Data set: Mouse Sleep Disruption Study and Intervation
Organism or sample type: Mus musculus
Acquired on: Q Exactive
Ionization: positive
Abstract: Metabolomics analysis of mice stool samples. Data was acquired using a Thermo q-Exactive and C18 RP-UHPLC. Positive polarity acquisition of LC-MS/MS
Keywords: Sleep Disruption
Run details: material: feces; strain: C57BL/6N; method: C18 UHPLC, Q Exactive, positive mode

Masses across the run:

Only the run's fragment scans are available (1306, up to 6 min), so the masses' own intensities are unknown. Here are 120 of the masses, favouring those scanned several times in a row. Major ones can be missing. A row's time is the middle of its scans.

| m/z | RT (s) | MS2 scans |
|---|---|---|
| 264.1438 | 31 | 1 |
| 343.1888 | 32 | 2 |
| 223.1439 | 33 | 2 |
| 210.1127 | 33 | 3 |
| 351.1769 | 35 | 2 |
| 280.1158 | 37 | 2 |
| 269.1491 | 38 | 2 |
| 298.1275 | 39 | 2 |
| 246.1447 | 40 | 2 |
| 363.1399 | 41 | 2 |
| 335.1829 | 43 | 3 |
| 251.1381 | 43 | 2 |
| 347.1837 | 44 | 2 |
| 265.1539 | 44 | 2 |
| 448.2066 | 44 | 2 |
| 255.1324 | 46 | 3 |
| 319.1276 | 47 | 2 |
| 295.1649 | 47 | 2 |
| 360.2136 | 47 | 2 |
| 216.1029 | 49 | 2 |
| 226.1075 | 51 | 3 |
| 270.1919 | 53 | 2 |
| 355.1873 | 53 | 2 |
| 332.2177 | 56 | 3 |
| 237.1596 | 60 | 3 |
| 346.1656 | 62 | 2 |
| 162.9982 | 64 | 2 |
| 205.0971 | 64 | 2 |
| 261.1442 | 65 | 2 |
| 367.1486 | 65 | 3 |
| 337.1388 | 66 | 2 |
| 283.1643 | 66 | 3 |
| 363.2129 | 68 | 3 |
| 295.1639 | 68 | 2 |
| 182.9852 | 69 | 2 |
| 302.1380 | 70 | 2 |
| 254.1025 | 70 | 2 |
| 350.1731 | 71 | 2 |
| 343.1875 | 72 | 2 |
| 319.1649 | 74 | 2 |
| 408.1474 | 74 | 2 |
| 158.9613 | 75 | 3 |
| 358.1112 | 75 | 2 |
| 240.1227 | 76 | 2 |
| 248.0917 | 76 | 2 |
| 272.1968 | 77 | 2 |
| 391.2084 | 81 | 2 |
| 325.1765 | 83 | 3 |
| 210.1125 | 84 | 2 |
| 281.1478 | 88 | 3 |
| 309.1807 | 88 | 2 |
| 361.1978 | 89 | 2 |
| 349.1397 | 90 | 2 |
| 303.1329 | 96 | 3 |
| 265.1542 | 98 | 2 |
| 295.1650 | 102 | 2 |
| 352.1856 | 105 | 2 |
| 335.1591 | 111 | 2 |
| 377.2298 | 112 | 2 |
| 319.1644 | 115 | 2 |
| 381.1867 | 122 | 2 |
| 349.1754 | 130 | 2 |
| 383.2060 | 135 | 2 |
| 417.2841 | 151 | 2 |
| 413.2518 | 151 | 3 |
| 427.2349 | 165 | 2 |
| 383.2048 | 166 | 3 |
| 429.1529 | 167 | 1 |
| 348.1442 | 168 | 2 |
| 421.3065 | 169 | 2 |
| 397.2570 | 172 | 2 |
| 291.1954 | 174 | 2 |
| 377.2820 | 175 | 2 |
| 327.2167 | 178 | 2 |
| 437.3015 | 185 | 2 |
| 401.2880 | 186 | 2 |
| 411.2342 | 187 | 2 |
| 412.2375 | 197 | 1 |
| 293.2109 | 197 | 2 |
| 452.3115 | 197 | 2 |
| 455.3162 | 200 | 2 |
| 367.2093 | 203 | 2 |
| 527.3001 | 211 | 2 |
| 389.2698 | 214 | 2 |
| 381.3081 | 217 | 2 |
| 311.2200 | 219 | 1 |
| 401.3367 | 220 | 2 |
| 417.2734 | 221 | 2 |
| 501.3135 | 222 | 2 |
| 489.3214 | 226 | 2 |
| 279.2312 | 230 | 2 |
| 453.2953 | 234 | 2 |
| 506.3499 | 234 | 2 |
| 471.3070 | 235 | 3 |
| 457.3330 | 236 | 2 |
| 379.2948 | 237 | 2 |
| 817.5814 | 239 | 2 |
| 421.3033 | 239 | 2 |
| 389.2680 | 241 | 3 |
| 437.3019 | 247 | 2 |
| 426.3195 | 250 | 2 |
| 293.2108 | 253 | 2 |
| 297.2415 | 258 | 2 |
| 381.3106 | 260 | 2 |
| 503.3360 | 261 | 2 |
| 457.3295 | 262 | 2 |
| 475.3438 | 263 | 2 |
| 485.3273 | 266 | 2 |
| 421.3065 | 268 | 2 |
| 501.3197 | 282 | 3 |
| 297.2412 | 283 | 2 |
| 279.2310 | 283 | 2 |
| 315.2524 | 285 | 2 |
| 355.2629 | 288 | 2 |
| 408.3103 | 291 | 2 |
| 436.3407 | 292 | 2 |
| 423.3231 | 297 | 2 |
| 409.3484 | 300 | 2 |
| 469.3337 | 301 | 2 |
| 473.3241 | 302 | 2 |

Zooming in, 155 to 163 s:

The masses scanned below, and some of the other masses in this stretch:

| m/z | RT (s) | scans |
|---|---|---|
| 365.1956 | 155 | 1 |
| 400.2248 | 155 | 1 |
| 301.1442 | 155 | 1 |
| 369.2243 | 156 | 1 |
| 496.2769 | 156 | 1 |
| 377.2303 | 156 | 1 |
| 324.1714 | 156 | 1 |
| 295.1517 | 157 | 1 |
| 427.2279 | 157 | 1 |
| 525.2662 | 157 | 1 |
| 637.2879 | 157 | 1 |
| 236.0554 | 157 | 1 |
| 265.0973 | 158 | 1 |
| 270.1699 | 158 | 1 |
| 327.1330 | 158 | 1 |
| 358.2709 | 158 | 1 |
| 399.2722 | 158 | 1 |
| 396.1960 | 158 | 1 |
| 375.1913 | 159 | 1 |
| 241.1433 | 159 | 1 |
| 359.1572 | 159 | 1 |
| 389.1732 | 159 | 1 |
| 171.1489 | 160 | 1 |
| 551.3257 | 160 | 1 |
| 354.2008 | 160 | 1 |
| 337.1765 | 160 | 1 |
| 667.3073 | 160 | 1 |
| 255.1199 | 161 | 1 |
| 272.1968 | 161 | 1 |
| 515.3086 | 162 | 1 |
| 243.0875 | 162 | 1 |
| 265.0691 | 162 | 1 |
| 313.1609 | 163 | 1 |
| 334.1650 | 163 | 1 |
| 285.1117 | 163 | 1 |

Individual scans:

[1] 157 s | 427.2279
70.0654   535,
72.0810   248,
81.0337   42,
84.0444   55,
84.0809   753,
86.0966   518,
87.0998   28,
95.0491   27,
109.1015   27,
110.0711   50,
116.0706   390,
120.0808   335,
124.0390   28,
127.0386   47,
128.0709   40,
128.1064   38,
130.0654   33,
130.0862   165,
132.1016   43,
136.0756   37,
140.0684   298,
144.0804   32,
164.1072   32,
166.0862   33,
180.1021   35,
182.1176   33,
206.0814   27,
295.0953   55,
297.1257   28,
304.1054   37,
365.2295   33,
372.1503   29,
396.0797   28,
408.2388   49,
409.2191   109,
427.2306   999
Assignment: Mass differences fit H2O to 409.2191. By mass alone: 128.0709 C6H10NO2+, 120.0808 C8H10N+, 116.0706 C5H10NO2+, 86.0966 C5H12N+, 84.0809 C5H10N+, 84.0444 C4H6NO+, 81.0337 C5H5O+, 72.0810 C4H10N+, 70.0654 C4H8N+. Often a marker: 120.0808 (phenylalanine immonium), 86.0966 (leucine or isoleucine immonium), 84.0809 (lysine or pipecolate immonium); isomers are possible. No confident formula. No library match.

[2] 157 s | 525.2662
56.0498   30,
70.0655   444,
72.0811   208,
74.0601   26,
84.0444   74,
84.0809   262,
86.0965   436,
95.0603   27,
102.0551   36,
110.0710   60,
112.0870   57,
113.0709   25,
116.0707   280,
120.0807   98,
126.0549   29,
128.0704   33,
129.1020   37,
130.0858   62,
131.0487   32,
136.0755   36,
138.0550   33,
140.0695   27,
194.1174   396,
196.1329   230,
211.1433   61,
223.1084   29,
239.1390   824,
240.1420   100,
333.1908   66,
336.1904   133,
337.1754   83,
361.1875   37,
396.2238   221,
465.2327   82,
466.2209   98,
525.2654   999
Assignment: Mass differences fit C5H7NO3 to 396.2238. By mass alone: 120.0807 C8H10N+, 116.0707 C5H10NO2+, 110.0710 C5H8N3+, 86.0965 C5H12N+, 84.0809 C5H10N+, 84.0444 C4H6NO+, 72.0811 C4H10N+, 70.0655 C4H8N+. Often a marker: 86.0965 (leucine or isoleucine immonium), 84.0809 (lysine or pipecolate immonium), 70.0655 (proline immonium); isomers are possible. No confident formula. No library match.

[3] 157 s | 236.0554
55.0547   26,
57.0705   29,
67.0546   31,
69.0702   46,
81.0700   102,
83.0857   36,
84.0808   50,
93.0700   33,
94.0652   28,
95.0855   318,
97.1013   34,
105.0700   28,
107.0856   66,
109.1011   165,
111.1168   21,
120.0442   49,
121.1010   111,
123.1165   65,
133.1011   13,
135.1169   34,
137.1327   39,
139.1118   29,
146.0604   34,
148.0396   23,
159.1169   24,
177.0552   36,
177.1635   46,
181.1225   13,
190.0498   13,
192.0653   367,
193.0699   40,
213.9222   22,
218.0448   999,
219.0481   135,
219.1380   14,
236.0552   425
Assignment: Ion formula probably C11H10NO5+.
Peak formulas, by exact mass: 120.0442 C7H6NO+; 192.0653 C10H10NO3+ loss of CO2; 218.0448 C11H8NO4+ loss of H2O; 236.0552 C11H10NO5+ (precursor)

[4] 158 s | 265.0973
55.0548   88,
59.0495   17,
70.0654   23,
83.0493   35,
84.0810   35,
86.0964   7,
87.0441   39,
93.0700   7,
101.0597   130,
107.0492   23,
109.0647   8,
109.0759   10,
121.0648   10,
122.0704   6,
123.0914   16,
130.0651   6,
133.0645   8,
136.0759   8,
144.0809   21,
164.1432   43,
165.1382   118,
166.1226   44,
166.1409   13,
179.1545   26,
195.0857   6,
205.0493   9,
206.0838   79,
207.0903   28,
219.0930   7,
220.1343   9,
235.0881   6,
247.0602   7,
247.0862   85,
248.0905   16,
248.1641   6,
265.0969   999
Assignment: Likely formula C16H12N2O2 ([M+H]+, ion C16H13N2O2+).

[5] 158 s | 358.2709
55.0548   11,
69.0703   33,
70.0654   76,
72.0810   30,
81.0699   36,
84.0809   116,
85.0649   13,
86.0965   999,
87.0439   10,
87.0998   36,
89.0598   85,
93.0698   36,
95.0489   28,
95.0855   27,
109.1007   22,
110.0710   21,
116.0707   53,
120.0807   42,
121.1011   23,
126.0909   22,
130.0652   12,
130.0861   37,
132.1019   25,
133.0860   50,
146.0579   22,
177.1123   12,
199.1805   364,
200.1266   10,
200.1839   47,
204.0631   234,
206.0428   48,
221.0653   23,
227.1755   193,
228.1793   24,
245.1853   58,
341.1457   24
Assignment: [M+H]+ of C18H35N3O4; a weak lead is Leu-Leu-Ile, CCC(C)C(NC(=O)C(CC(C)C)NC(=O)C(N)CC(C)C)C(=O)O or something close to it.
Peak formulas, by exact mass: 70.0654 C4H8N+; 84.0809 C5H10N+; 86.0965 C5H12N+; 116.0707 C5H10NO2+; 120.0807 C8H10N+; 199.1805 C11H23N2O+; 227.1755 C12H23N2O2+; 245.1853 C12H25N2O3+

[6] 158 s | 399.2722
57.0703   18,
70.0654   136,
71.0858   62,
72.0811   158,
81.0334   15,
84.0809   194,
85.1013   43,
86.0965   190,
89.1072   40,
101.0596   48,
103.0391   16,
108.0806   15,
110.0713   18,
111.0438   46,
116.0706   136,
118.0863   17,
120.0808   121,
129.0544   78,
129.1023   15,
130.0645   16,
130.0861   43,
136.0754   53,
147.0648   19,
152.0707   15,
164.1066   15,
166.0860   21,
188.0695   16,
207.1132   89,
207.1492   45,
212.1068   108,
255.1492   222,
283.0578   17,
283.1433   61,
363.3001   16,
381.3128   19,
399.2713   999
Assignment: By mass alone: 130.0645 C9H8N+, 120.0808 C8H10N+, 118.0863 C5H12NO2+, 116.0706 C5H10NO2+, 108.0806 C7H10N+, 103.0391 C4H7O3+, 89.1072 C4H13N2+, 86.0965 C5H12N+, 85.1013 C6H13+, 84.0809 C5H10N+, 72.0811 C4H10N+, 71.0858 C5H11+, 70.0654 C4H8N+, 57.0703 C4H9+. Often a marker: 120.0808 (phenylalanine immonium), 86.0965 (leucine or isoleucine immonium), 84.0809 (lysine or pipecolate immonium); isomers are possible. No confident formula. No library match.

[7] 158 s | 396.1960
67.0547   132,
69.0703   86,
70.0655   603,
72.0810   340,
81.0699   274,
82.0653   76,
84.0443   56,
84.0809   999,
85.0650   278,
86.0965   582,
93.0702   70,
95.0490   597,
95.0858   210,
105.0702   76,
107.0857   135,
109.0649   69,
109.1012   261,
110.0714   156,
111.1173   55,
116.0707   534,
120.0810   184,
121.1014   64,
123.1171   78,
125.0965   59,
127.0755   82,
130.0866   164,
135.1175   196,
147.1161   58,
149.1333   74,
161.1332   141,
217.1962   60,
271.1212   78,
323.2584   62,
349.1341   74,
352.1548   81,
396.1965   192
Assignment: By mass alone: 161.1332 C12H17+, 149.1333 C11H17+, 147.1161 C11H15+, 135.1175 C10H15+, 125.0965 C8H13O+, 123.1171 C9H15+, 121.1014 C9H13+, 120.0810 C8H10N+, 116.0707 C5H10NO2+, 111.1173 C8H15+, 109.1012 C8H13+, 107.0857 C8H11+, 105.0702 C8H9+, 95.0858 C7H11+, 93.0702 C7H9+, 86.0965 C5H12N+, 85.0650 C5H9O+, 84.0809 C5H10N+, 84.0443 C4H6NO+, 82.0653 C5H8N+, 81.0699 C6H9+, 72.0810 C4H10N+, 70.0655 C4H8N+, 69.0703 C5H9+, 67.0547 C5H7+. Often a marker: 120.0810 (phenylalanine immonium), 86.0965 (leucine or isoleucine immonium), 84.0809 (lysine or pipecolate immonium); isomers are possible. Ranked ion formulas (unconfirmed): C27H26NO2+, score 0.27. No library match.

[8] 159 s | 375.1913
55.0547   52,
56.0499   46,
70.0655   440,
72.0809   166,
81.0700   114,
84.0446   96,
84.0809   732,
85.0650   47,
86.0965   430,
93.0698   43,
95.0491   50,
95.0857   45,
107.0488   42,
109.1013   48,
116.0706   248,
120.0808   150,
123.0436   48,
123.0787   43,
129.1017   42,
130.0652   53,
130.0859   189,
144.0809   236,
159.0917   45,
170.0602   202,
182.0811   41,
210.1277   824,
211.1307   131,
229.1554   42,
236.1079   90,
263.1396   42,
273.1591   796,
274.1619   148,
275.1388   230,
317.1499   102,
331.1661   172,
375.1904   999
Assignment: Ion formula probably C20H27N2O5+.
Peak formulas, by exact mass: 55.0547 C4H7+; 56.0499 C3H6N+; 70.0655 C4H8N+; 72.0809 C4H10N+; 81.0700 C6H9+; 84.0446 C4H6NO+; 84.0809 C5H10N+; 85.0650 C5H9O+; 86.0965 C5H12N+; 93.0698 C7H9+; 95.0491 C6H7O+; 95.0857 C7H11+; 107.0488 C7H7O+; 109.1013 C8H13+; 116.0706 C5H10NO2+; 120.0808 C8H10N+; 123.0436 C7H7O2+; 129.1017 C6H13N2O+; 130.0652 C9H8N+; 144.0809 C10H10N+; 159.0917 C10H11N2+; 170.0602 C11H8NO+; 182.0811 C9H12NO3+; 210.1277 C15H16N+; 229.1554 C11H21N2O3+; 263.1396 C14H19N2O3+; 273.1591 C16H21N2O2+; 275.1388 C15H19N2O3+; 317.1499 C17H21N2O4+ loss of C3H6O; 331.1661 C18H23N2O4+ loss of C2H4O; 375.1904 C20H27N2O5+ (precursor)

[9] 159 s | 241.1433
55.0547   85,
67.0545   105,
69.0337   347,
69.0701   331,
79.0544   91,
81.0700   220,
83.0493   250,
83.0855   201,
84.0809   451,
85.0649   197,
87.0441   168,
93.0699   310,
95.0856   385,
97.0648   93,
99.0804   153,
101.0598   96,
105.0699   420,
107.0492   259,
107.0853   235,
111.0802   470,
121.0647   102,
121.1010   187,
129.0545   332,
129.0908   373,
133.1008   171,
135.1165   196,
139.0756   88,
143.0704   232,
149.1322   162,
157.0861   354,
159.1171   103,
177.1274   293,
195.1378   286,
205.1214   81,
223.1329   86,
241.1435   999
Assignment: Mass differences fit H2O to 223.1329, CH2O2 to 195.1378, CH2O2 + H2O to 177.1274, C6H10O4 to 95.0856. By mass alone: 157.0861 C8H13O3+, 149.1322 C11H17+, 135.1165 C10H15+, 133.1008 C10H13+, 121.1010 C9H13+, 107.0853 C8H11+, 105.0699 C8H9+, 95.0856 C7H11+, 93.0699 C7H9+, 87.0441 C4H7O2+, 84.0809 C5H10N+, 83.0855 C6H11+, 81.0700 C6H9+, 79.0544 C6H7+, 69.0701 C5H9+, 69.0337 C4H5O+, 67.0545 C5H7+, 55.0547 C4H7+. Often a marker: 84.0809 (lysine or pipecolate immonium); isomers are possible. No confident formula. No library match.

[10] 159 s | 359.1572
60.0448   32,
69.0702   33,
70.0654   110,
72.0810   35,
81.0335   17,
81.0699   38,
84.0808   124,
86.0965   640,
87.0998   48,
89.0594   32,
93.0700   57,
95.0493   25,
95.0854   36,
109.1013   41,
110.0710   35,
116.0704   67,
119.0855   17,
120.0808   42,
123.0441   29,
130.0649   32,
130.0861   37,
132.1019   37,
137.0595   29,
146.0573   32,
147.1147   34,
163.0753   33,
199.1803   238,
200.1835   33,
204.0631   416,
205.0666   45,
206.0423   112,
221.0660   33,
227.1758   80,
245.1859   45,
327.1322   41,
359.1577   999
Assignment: Likely formula C17H24N2O5 ([M+Na]+, ion C17H24N2NaO5+).
Peak formulas, by exact mass: 60.0448 C2H6NO+; 69.0702 C5H9+; 70.0654 C4H8N+; 72.0810 C4H10N+; 81.0699 C6H9+; 84.0808 C5H10N+; 86.0965 C5H12N+; 93.0700 C7H9+; 95.0854 C7H11+; 109.1013 C8H13+; 116.0704 C5H10NO2+; 120.0808 C8H10N+; 123.0441 C7H7O2+; 130.0649 C9H8N+; 132.1019 C6H14NO2+; 137.0595 C8H9O2+; 146.0573 C7H9NNaO+; 163.0753 C10H11O2+; 204.0631 C9H11NNaO3+; 206.0423 C8H9NNaO4+; 327.1322 C16H20N2NaO4+ loss of CH4O; 359.1577 C17H24N2NaO5+ (precursor)

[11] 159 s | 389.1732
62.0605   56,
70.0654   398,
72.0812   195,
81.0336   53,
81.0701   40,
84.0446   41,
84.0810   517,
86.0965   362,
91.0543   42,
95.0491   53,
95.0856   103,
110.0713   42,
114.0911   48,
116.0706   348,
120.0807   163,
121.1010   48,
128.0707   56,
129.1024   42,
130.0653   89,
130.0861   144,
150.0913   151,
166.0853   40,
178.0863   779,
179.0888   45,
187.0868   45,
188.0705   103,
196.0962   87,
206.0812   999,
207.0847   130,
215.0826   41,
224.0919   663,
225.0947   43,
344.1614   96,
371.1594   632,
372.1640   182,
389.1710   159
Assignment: By mass alone: 130.0653 C9H8N+, 120.0807 C8H10N+, 116.0706 C5H10NO2+, 95.0856 C7H11+, 86.0965 C5H12N+, 84.0810 C5H10N+, 72.0812 C4H10N+, 70.0654 C4H8N+, 62.0605 C2H8NO+. Often a marker: 120.0807 (phenylalanine immonium), 86.0965 (leucine or isoleucine immonium), 84.0810 (lysine or pipecolate immonium); isomers are possible. No confident formula. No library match.

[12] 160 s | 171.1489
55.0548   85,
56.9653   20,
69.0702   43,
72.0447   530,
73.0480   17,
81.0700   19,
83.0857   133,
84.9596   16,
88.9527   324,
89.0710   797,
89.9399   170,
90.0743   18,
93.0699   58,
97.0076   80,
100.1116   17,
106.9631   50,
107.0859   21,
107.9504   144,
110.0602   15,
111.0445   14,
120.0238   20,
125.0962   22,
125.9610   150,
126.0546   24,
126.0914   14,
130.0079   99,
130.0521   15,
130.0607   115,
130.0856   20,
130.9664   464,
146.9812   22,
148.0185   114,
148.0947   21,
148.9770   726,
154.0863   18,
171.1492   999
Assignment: Tentatively 3-Cyclohexyl-1,1-dimethylurea, CN(C)C(=O)NC1CCCCC1 (C9H18N2O, [M+H]+).

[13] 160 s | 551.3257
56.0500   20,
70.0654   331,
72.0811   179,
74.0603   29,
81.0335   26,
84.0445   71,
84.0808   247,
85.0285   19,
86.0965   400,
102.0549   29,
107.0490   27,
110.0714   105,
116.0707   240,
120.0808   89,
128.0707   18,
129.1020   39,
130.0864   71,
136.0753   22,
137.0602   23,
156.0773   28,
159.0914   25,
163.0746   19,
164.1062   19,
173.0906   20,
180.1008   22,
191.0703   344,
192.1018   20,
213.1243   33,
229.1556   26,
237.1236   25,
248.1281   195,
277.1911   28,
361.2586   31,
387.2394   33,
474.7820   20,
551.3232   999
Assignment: Ion formula probably C31H43N4O5+. This scan alone may not settle the call.
Peak formulas, by exact mass: 56.0500 C3H6N+; 70.0654 C4H8N+; 72.0811 C4H10N+; 74.0603 C3H8NO+; 81.0335 C5H5O+; 84.0445 C4H6NO+; 84.0808 C5H10N+; 85.0285 C4H5O2+; 86.0965 C5H12N+; 102.0549 C4H8NO2+; 107.0490 C7H7O+; 110.0714 C5H8N3+; 116.0707 C5H10NO2+; 120.0808 C8H10N+; 128.0707 C6H10NO2+; 129.1020 C6H13N2O+; 136.0753 C8H10NO+; 137.0602 C8H9O2+; 156.0773 C6H10N3O2+; 159.0914 C10H11N2+; 163.0746 C10H11O2+; 164.1062 C10H14NO+; 191.0703 C11H11O3+; 192.1018 C11H14NO2+; 213.1243 C10H17N2O3+; 229.1556 C11H21N2O3+; 237.1236 C12H17N2O3+; 248.1281 C14H18NO3+; 277.1911 C16H25N2O2+; 361.2586 C20H33N4O2+; 387.2394 C21H31N4O3+; 551.3232 C31H43N4O5+ (precursor)

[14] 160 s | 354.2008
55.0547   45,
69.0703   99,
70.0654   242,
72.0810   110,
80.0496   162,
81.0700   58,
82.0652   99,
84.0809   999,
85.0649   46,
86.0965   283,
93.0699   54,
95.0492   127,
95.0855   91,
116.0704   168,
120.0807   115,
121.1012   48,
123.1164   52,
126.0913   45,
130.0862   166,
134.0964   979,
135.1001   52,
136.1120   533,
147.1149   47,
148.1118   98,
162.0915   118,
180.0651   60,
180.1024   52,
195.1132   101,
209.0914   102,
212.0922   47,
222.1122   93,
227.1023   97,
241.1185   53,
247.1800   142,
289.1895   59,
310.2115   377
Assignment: Comes out with scan 10, and together they fit one molecule, C17H24N2O5, as [M+Na]+ there and [M+NH4]+ here. That would make the ion C17H28N3O5+.
Peak formulas, by exact mass: 55.0547 C4H7+; 69.0703 C5H9+; 70.0654 C4H8N+; 72.0810 C4H10N+; 80.0496 C5H6N+; 81.0700 C6H9+; 82.0652 C5H8N+; 84.0809 C5H10N+; 85.0649 C5H9O+; 86.0965 C5H12N+; 93.0699 C7H9+; 95.0492 C6H7O+; 95.0855 C7H11+; 116.0704 C5H10NO2+; 120.0807 C8H10N+; 121.1012 C9H13+; 123.1164 C9H15+; 126.0913 C7H12NO+; 134.0964 C9H12N+; 136.1120 C9H14N+; 148.1118 C10H14N+; 162.0915 C10H12NO+; 180.0651 C9H10NO3+; 180.1024 C10H14NO2+; 195.1132 C10H15N2O2+; 209.0914 C10H13N2O3+; 212.0922 C10H14NO4+; 222.1122 C12H16NO3+; 227.1023 C10H15N2O4+; 241.1185 C11H17N2O4+; 247.1800 C15H23N2O+; 310.2115 C16H28N3O3+ loss of CO2

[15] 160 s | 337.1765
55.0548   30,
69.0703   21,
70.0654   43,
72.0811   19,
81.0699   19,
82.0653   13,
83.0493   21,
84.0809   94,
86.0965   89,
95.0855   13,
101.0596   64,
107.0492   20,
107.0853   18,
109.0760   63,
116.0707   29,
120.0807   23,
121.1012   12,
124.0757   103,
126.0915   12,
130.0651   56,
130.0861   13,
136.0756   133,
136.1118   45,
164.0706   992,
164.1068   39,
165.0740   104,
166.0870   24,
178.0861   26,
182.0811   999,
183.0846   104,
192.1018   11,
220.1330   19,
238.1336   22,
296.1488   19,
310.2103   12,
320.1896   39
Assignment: Elutes with scan 10, and the two masses fit one molecule, C17H24N2O5, as [M+Na]+ there and [M+H]+ here. The ion is then C17H25N2O5+.
Peak formulas, by exact mass: 70.0654 C4H8N+; 84.0809 C5H10N+; 86.0965 C5H12N+; 101.0596 C5H9O2+; 109.0760 C6H9N2+; 124.0757 C7H10NO+; 130.0651 C9H8N+; 136.0756 C8H10NO+; 136.1118 C9H14N+; 164.0706 C9H10NO2+; 182.0811 C9H12NO3+

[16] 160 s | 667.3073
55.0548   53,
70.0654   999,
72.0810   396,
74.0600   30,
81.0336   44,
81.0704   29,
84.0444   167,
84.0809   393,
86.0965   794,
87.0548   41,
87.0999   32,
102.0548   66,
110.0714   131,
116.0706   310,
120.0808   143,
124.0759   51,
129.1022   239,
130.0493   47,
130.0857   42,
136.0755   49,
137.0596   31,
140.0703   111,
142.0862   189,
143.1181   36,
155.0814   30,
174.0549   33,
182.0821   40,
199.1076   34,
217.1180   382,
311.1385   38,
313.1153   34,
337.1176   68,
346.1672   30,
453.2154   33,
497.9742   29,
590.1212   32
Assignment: Ion formula probably C33H43N6O9+. The call may need more than this one scan.
Peak formulas, by exact mass: 55.0548 C4H7+; 70.0654 C4H8N+; 72.0810 C4H10N+; 81.0336 C5H5O+; 84.0444 C4H6NO+; 84.0809 C5H10N+; 86.0965 C5H12N+; 87.0548 C3H7N2O+; 102.0548 C4H8NO2+; 110.0714 C5H8N3+; 116.0706 C5H10NO2+; 120.0808 C8H10N+; 124.0759 C7H10NO+; 129.1022 C6H13N2O+; 130.0493 C5H8NO3+; 136.0755 C8H10NO+; 140.0703 C7H10NO2+; 142.0862 C7H12NO2+; 217.1180 C9H17N2O4+

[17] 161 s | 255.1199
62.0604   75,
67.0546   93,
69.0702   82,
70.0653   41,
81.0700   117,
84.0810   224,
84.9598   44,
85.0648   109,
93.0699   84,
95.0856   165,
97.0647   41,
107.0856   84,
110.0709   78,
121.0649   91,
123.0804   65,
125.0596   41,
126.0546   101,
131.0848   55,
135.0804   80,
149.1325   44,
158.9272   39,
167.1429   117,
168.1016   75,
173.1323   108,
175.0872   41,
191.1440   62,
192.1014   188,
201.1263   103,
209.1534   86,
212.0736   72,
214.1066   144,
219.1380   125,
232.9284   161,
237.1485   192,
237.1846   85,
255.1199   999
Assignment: By mass alone: 131.0848 C10H11+, 110.0709 C5H8N3+, 95.0856 C7H11+, 93.0699 C7H9+, 84.0810 C5H10N+, 81.0700 C6H9+, 70.0653 C4H8N+, 69.0702 C5H9+, 67.0546 C5H7+, 62.0604 C2H8NO+. Often a marker: 110.0709 (histidine immonium), 84.0810 (lysine or pipecolate immonium), 70.0653 (proline immonium); isomers are possible. No confident formula. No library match.

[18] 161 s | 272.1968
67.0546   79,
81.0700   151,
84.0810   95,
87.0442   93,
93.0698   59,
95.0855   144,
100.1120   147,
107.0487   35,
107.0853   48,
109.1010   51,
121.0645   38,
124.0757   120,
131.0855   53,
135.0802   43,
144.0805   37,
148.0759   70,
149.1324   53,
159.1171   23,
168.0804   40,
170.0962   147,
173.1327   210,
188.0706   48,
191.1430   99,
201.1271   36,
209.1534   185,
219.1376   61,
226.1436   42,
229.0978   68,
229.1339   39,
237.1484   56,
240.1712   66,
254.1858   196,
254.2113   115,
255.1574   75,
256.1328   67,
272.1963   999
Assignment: Ion formula probably C13H26N3O3+. This scan alone may not settle the call.
Peak formulas, by exact mass: 67.0546 C5H7+; 81.0700 C6H9+; 84.0810 C5H10N+; 87.0442 C4H7O2+; 93.0698 C7H9+; 95.0855 C7H11+; 100.1120 C6H14N+; 107.0487 C7H7O+; 107.0853 C8H11+; 109.1010 C8H13+; 121.0645 C8H9O+; 124.0757 C7H10NO+; 131.0855 C10H11+; 135.0802 C9H11O+; 144.0805 C10H10N+; 148.0759 C9H10NO+; 149.1324 C11H17+; 159.1171 C12H15+; 226.1436 C12H20NO3+ loss of CH6N2; 240.1712 C12H22N3O2+ loss of CH4O; 254.1858 C13H24N3O2+ loss of H2O; 272.1963 C13H26N3O3+ (precursor)

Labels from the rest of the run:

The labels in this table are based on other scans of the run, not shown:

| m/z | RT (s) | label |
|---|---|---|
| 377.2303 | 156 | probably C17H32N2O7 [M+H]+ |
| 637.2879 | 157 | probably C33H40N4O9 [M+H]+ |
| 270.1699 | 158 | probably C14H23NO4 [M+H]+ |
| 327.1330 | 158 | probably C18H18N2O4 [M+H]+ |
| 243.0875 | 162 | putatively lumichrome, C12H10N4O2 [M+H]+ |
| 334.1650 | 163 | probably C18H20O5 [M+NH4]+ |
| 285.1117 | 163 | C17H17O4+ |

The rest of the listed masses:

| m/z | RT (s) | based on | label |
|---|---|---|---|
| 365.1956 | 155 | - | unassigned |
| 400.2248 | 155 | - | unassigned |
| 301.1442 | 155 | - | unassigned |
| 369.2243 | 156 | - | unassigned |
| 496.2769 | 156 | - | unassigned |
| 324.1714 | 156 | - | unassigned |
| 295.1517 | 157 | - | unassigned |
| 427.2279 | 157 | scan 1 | unassigned |
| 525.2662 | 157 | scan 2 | unassigned |
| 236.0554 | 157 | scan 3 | tentatively C11H10NO5+ |
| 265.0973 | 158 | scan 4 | probably C16H12N2O2 [M+H]+ |
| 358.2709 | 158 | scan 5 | tentatively Leu-Leu-Ile or an isomer, C18H35N3O4 [M+H]+ |
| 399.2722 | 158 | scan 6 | unassigned |
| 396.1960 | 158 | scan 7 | unassigned |
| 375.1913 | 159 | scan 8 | tentatively C20H27N2O5+ |
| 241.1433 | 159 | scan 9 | unassigned |
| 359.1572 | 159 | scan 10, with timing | probably [M+Na]+ of the molecule that gives 337.1765 (C17H24N2O5) |
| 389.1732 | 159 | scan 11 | unassigned |
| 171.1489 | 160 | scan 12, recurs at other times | tentatively 3-Cyclohexyl-1,1-dimethylurea, C9H18N2O [M+H]+ (perhaps background, or a peak's tail) |
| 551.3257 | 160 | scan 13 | tentatively C31H43N4O5+ |
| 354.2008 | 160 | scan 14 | tentatively C17H28N3O5+ |
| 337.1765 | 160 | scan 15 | probably C17H24N2O5 [M+H]+ |
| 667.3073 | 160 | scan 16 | tentatively C33H43N6O9+ |
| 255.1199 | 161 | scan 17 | unassigned |
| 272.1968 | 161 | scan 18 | tentatively C13H26N3O3+ |
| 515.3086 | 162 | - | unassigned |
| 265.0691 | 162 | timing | probably [M+Na]+ of the molecule that gives 243.0875 (putatively lumichrome) |
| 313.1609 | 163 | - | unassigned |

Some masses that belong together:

- At 160 s, 2 masses probably come from one molecule, C17H24N2O5: 337.1765 [M+H]+ and 359.1572 [M+Na]+.
- At 162 s, 2 masses probably come from one molecule, putatively lumichrome (C12H10N4O2): 243.0875 [M+H]+ and 265.0691 [M+Na]+.